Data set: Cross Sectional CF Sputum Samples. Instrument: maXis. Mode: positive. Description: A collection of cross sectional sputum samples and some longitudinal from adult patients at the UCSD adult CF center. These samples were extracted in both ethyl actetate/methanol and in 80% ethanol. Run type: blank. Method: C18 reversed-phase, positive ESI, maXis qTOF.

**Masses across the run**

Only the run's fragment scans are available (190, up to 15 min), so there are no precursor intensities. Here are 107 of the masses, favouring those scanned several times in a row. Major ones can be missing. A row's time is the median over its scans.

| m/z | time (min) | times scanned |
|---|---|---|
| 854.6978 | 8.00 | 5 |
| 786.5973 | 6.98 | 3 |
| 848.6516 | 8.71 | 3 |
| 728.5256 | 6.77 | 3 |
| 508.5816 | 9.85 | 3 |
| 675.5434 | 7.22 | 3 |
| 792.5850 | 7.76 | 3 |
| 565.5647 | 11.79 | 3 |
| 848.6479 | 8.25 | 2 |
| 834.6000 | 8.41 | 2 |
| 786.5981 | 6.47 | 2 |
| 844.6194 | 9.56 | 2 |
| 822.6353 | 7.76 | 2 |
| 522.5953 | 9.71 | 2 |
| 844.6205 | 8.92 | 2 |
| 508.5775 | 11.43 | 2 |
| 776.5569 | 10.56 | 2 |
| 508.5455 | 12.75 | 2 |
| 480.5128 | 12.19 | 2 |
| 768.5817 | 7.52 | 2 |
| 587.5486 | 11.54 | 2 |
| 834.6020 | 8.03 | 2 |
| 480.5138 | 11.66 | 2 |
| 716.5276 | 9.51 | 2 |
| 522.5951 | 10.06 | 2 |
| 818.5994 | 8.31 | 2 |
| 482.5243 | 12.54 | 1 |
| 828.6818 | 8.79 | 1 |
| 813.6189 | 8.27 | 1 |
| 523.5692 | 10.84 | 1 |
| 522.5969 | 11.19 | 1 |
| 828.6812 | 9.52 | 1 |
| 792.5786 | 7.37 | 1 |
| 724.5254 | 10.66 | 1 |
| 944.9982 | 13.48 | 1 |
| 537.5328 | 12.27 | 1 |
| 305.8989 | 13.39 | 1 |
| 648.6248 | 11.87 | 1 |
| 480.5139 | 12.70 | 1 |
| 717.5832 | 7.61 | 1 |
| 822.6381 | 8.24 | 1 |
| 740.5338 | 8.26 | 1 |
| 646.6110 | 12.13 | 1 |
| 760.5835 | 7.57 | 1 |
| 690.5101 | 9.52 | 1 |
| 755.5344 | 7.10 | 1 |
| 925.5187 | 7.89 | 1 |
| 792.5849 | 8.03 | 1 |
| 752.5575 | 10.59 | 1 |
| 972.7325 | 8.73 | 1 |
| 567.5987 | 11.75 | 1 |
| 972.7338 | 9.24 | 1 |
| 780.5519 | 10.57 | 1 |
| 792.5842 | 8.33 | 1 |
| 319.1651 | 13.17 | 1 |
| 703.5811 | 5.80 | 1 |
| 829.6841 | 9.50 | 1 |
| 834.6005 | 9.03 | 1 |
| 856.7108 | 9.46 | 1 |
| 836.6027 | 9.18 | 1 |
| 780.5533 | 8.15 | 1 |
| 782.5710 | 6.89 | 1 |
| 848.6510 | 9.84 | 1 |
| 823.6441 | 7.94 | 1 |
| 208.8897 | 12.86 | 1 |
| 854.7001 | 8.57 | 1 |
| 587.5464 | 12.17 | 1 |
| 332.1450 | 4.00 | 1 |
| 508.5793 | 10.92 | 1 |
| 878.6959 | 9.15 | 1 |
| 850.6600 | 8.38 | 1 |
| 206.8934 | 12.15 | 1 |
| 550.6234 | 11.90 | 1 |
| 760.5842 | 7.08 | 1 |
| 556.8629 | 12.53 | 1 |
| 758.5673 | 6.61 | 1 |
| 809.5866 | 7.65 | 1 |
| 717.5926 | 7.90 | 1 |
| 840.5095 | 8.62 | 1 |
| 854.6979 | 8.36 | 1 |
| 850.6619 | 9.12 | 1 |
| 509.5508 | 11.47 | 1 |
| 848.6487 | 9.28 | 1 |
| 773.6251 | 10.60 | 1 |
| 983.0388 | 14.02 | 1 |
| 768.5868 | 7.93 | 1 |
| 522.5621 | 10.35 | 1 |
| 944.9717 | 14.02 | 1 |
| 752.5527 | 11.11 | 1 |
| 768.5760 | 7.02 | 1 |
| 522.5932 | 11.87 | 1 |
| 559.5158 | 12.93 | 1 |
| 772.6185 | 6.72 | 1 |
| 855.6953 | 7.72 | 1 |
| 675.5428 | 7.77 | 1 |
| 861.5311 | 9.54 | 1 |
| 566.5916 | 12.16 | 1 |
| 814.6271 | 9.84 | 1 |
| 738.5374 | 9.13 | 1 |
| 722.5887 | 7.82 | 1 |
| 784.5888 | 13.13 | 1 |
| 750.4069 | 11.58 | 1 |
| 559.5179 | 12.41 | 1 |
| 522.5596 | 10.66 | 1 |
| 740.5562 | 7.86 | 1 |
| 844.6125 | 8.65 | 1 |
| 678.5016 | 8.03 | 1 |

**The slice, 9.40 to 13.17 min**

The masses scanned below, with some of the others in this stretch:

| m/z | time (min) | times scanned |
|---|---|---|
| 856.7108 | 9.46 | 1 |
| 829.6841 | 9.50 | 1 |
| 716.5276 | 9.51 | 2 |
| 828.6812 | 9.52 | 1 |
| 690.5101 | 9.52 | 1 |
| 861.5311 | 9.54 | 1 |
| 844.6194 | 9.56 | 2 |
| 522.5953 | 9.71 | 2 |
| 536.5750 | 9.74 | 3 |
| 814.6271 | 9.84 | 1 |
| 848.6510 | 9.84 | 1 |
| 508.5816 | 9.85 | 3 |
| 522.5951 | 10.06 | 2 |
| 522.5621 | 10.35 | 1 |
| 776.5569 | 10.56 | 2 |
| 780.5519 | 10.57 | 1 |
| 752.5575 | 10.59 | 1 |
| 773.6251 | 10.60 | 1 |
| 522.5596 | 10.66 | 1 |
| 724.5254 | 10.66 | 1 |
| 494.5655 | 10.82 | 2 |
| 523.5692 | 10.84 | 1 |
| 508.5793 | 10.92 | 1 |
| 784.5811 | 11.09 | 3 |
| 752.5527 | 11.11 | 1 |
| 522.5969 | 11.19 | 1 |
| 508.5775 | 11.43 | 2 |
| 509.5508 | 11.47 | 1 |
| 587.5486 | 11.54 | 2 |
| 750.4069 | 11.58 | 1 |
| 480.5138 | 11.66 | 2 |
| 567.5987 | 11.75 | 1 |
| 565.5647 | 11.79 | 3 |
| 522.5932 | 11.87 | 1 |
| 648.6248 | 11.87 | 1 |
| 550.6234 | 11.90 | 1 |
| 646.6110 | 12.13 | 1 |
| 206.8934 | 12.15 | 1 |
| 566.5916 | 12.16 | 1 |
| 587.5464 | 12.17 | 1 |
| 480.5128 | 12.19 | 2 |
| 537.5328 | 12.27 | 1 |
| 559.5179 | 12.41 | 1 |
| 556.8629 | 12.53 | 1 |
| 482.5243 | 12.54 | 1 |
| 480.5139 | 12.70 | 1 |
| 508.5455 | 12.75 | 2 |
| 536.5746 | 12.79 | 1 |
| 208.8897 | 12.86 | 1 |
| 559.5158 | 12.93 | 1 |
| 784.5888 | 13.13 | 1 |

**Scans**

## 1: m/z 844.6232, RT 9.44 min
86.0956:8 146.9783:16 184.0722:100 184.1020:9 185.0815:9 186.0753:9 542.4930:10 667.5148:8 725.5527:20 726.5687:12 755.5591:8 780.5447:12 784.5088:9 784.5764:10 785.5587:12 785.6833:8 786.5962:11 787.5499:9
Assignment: Ion formula probably C48H88NNaO7P+. Another ion of the same compound would help confirm this. Estimated probability 0.72.
Peak assignments: 786.5962 C48H83O6P+• | 784.5764 C46H82NaO6P+• | 185.0815 C9H13O4+ | 86.0956 C5H12N+

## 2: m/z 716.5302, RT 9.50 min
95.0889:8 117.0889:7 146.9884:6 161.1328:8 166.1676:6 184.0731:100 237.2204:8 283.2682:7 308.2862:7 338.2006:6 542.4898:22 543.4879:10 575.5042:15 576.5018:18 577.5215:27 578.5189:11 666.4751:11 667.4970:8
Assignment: By mass alone: 161.1328 C12H17+. Formula: undetermined. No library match.

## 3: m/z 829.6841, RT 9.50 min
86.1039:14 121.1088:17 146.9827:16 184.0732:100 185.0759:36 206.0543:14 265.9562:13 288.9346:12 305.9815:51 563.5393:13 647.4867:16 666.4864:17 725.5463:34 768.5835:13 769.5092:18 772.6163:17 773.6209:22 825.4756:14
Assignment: Ion formula probably C48H95NO7P+. The selected precursor is its M+1 isotope peak.

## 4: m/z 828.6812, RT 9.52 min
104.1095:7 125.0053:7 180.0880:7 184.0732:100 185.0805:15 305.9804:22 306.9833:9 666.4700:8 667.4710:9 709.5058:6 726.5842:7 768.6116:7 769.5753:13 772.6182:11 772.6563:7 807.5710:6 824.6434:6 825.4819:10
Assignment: Level 3: PC O-40:2 | C48H94NO7P | [M+H]+.
Peak assignments: 772.6563 C45H91NO6P+ | 772.6182 C44H87NO7P+ | 726.5842 C42H81NO6P+ | 185.0805 C9H13O4+

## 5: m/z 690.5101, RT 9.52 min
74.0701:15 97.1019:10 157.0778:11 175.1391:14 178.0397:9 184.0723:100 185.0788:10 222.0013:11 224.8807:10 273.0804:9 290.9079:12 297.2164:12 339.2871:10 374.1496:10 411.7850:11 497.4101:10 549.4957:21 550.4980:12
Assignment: Formula only (level 4): ion C37H73NO8P+; adduct uncertain.
Peak assignments: 550.4980 C31H69NO4P+ | 497.4101 C30H58O3P+ | 339.2871 C21H39O3+ | 97.1019 C7H13+

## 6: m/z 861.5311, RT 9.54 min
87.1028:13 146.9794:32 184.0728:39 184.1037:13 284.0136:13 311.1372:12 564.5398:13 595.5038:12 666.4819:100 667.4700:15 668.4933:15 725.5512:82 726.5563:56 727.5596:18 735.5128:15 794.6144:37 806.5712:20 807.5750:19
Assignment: Ion formula probably C45H79N2NaO10P+. Another ion of the same compound would help confirm this. Estimated probability 0.57.
Peak assignments: 284.0136 C5H12NNaO9P+ | 146.9794 C4N2NaO3+

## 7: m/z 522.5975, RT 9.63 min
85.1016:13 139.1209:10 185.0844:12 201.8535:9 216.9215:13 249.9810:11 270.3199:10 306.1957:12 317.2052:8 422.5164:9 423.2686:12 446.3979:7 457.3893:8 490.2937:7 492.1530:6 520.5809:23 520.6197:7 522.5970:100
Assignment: Ion formula probably C36H76N+.

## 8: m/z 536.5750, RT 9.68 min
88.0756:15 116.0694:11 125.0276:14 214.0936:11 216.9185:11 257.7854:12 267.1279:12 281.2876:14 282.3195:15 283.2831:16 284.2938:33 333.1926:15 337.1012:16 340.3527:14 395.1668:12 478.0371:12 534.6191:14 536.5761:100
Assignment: Ion formula probably C36H74NO+. Much of the strong signal is not assigned to this ion.

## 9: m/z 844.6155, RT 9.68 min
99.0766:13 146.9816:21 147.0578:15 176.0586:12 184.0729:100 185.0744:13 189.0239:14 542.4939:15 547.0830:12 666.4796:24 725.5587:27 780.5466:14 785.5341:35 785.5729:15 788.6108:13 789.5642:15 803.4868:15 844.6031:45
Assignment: Ion formula probably C48H88NNaO7P+. Another ion of the same compound would help confirm this. Estimated probability 0.79.
Peak assignments: 789.5642 C44H81NNaO7P+• | 785.5729 C45H81NNaO6P+• | 666.4796 C36H70NNaO6P+ | 146.9816 C2H5NaO4P+

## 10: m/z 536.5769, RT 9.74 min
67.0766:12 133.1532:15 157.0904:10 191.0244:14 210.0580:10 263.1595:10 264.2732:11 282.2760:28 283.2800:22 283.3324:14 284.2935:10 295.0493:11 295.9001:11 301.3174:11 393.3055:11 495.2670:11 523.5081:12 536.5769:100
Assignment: Ion formula probably C36H74NO+. A better scan would help confirm this. Much of the strong signal is not assigned to this ion.

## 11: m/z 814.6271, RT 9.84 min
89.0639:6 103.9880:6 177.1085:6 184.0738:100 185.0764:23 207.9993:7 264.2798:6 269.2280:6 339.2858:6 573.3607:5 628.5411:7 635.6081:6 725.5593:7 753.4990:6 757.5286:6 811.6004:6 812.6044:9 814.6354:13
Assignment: Likely formula C46H88NO8P ([M+H]+, ion C46H89NO8P+). Estimated probability 0.74.
Peak assignments: 814.6354 C46H89NO8P+ precursor | 725.5593 C46H78O4P+ | 635.6081 C45H79O+ | 628.5411 C37H75NO4P+ | 269.2280 C20H29+ | 207.9993 C5H7NO6P+

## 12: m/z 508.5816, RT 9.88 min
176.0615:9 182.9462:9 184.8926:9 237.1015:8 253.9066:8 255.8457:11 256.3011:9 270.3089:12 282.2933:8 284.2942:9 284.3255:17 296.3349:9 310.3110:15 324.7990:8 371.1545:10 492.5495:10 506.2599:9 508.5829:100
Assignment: Ion formula probably C35H74N+.

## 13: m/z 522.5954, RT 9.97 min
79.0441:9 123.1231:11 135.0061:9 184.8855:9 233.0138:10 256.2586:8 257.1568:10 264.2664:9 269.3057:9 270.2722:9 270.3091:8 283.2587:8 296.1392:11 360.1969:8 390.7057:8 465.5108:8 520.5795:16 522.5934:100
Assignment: Ion formula probably C36H76N+.

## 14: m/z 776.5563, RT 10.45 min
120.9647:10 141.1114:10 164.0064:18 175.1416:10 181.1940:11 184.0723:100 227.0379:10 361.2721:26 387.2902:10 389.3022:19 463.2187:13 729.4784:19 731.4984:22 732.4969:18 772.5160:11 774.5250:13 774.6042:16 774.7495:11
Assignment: Ion formula probably C45H79NO7P+. Estimated probability 0.66.
Peak assignments: 732.4969 C42H71NO7P+ | 731.4984 C43H72O7P+ | 389.3022 C25H41O3+ | 387.2902 C25H39O3+ | 361.2721 C23H37O3+ | 181.1940 C13H25+

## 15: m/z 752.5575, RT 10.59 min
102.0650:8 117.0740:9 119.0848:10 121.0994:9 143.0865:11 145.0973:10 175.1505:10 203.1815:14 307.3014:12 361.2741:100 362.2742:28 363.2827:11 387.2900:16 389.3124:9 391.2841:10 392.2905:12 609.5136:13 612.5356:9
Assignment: Tentatively the lipid PE O-38:5 (C43H78NO7P, [M+H]+). Estimated probability 0.50.
Peak assignments: 612.5356 C40H70NO3+ | 392.2905 C20H43NO4P+ | 391.2841 C24H39O4+ | 387.2900 C25H39O3+ | 361.2741 C23H37O3+ | 307.3014 C21H39O+ | 143.0865 C11H11+ | 119.0848 C9H11+

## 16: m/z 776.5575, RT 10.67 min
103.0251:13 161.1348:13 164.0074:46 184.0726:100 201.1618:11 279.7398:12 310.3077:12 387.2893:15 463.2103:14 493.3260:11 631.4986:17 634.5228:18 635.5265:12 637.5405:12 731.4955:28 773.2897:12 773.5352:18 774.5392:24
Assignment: Ion formula probably C45H79NO7P+.

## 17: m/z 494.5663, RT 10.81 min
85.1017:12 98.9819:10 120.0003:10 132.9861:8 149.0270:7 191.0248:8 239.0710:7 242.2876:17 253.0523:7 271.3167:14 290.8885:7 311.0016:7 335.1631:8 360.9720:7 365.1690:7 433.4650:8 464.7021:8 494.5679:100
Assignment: Ion formula probably C34H72N+. A better scan would help confirm this.

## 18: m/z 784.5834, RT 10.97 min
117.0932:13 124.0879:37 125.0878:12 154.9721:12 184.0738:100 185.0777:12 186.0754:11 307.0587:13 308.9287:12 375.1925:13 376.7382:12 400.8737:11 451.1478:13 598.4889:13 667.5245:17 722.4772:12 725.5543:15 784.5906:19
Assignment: Probably PC 36:3, C44H82NO8P, as [M+H]+.

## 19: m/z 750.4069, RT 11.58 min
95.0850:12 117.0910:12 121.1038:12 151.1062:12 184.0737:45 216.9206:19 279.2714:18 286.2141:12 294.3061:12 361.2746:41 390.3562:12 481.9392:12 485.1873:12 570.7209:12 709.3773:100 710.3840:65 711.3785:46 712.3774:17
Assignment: By mass alone: 95.0850 C7H11+. Ranked ion formulas (unconfirmed): C39H60NO13+, score 0.10. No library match.

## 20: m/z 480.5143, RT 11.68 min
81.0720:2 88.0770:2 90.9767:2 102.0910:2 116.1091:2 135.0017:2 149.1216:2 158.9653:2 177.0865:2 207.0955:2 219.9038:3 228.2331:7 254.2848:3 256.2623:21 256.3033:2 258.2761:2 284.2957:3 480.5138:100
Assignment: Ion formula probably C32H66NO+. Estimated probability 0.65.
Peak assignments: 480.5138 C32H66NO+ precursor | 284.2957 C18H38NO+ | 256.2623 C16H34NO+ | 254.2848 C17H36N+ | 228.2331 C14H30NO+ | 102.0910 C5H12NO+
Ranked candidates for C32H65NO [M+H]+: N-hexadecylhexadecanamide, CCCCCCCCCCCCCCCCNC(=O)CCCCCCCCCCCCCCC (0.38) | N-octadecyltetradecanamide, CCCCCCCCCCCCCCCCCCNC(=O)CCCCCCCCCCCCC (0.11) | N-tetradecyloctadecanamide, CCCCCCCCCCCCCCCCCC(=O)NCCCCCCCCCCCCCC (0.08) | something else (0.43)

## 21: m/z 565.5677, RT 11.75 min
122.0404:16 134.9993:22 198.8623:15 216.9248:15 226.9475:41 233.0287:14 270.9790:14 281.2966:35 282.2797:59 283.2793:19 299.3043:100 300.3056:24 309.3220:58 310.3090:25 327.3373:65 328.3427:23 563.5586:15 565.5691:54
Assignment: Ion formula probably C36H73N2O2+. This spectrum alone may not be enough to confirm it. Much of the strong signal is not assigned to this ion.

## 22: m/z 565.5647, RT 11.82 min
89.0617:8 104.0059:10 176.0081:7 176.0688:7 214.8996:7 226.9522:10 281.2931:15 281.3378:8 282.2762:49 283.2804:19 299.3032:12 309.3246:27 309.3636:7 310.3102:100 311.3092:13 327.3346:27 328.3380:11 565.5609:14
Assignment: Ion formula probably C36H73N2O2+. Estimated probability 0.57.
Peak assignments: 565.5609 C36H73N2O2+ precursor | 327.3346 C20H43N2O+ | 310.3102 C20H40NO+ | 309.3246 C20H41N2+ | 281.2931 C18H37N2+
Ranked candidates for C36H72N2O2 [M+H]+: N-[2-(hexadecanoylamino)ethyl]octadecanamide, CCCCCCCCCCCCCCCCCC(=O)NCCNC(=O)CCCCCCCCCCCCCCC (0.32) | N-[4-(hexadecanoylamino)butyl]hexadecanamide, CCCCCCCCCCCCCCCC(=O)NCCCCNC(=O)CCCCCCCCCCCCCCC (0.13) | something else (0.55)

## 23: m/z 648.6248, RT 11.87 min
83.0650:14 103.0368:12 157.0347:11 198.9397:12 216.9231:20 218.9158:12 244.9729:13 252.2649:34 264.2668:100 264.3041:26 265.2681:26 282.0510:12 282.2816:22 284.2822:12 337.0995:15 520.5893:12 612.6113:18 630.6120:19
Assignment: Fragments are those of a ceramide. Mass fits Cer 18:1;O2/24:1, C42H81NO3, as [M+H]+.
Peak assignments: 612.6113 C42H78NO+ | 264.2668 C18H34N+

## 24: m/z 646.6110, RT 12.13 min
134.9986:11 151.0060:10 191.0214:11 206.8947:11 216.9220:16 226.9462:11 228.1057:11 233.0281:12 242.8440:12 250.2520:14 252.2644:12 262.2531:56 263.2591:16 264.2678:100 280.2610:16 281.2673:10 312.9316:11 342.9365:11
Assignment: Ion formula C42H80NO3+; adduct and structure open.

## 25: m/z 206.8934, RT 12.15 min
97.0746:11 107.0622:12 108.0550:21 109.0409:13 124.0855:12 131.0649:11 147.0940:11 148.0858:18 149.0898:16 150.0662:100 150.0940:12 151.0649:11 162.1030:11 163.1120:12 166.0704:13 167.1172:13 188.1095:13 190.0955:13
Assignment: Formula: undetermined. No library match.

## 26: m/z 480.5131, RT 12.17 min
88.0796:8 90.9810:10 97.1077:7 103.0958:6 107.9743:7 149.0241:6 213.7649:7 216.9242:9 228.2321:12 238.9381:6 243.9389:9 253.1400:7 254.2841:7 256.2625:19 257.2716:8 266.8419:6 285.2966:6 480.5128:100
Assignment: Ion formula probably C32H66NO+.

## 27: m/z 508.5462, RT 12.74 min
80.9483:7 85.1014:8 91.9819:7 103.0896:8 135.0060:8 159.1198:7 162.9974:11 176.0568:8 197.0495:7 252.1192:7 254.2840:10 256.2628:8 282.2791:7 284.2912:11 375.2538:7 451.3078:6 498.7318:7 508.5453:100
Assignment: Ion formula probably C34H70NO+. A better scan would help confirm this.

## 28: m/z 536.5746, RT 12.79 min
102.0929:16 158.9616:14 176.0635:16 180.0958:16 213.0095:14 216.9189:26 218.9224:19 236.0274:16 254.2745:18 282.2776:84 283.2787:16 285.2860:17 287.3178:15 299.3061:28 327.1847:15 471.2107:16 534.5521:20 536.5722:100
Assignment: Ion formula probably C36H74NO+. Much of the strong signal is not assigned to this ion.

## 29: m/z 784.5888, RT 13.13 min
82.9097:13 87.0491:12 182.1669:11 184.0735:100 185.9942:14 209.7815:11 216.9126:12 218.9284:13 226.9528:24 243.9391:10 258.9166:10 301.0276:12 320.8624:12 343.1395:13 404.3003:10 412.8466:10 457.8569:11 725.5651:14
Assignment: Ion formula probably C44H83NO8P+. A better scan would help confirm this.

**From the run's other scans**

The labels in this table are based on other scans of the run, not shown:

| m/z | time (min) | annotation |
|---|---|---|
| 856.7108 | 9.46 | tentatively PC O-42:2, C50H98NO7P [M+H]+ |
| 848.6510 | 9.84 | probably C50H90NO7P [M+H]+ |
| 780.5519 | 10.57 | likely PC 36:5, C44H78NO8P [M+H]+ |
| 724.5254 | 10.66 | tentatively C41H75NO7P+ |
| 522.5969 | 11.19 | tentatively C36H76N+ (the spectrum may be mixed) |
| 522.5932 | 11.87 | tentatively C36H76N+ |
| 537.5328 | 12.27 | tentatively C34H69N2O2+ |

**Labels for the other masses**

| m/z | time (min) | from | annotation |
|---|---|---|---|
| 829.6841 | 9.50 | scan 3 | perhaps an isotope peak of C48H95NO7P+ |
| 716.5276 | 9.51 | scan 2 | unknown |
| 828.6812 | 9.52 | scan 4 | PC O-40:2, C48H94NO7P [M+H]+ |
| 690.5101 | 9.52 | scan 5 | C37H73NO8P+ |
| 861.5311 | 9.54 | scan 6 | tentatively C45H79N2NaO10P+ |
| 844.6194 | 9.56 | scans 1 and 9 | tentatively C48H88NNaO7P+ |
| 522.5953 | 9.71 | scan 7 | tentatively C36H76N+ |
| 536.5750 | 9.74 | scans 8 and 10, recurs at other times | tentatively C36H74NO+ (the spectrum may be mixed) (perhaps background, or a peak's tail) |
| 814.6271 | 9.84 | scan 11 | probably C46H88NO8P [M+H]+ |
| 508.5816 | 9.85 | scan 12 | tentatively C35H74N+ |
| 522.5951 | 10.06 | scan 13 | tentatively C36H76N+ |
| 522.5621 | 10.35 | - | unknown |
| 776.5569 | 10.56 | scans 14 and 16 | tentatively C45H79NO7P+ |
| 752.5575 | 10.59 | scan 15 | tentatively PE O-38:5, C43H78NO7P [M+H]+ |
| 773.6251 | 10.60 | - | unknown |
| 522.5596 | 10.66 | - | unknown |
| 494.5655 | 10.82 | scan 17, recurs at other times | tentatively C34H72N+ (perhaps background, or a peak's tail) |
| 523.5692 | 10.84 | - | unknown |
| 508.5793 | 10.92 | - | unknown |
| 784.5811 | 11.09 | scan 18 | likely PC 36:3, C44H82NO8P [M+H]+ |
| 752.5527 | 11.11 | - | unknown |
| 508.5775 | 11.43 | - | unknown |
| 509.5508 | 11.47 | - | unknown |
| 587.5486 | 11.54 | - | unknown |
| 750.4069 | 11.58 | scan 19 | unknown |
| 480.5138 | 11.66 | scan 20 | tentatively C32H66NO+ |
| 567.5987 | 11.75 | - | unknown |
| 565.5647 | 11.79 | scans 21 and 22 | tentatively C36H73N2O2+ (the spectrum may be mixed) |
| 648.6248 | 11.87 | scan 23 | Cer 18:1;O2/24:1, C42H81NO3 [M+H]+ |
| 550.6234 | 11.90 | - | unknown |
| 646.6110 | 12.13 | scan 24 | probably C42H80NO3+ |
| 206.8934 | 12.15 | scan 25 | unknown |
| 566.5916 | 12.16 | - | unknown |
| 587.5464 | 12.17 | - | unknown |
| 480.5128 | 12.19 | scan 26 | tentatively C32H66NO+ |
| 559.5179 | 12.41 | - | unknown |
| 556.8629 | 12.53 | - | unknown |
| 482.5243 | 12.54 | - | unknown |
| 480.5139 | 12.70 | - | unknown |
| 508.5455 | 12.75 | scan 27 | tentatively C34H70NO+ |
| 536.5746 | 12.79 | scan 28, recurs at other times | tentatively C36H74NO+ (the spectrum may be mixed) (perhaps background, or a peak's tail) |
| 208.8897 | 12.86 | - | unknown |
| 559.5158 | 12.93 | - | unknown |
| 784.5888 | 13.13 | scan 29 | tentatively C44H83NO8P+ |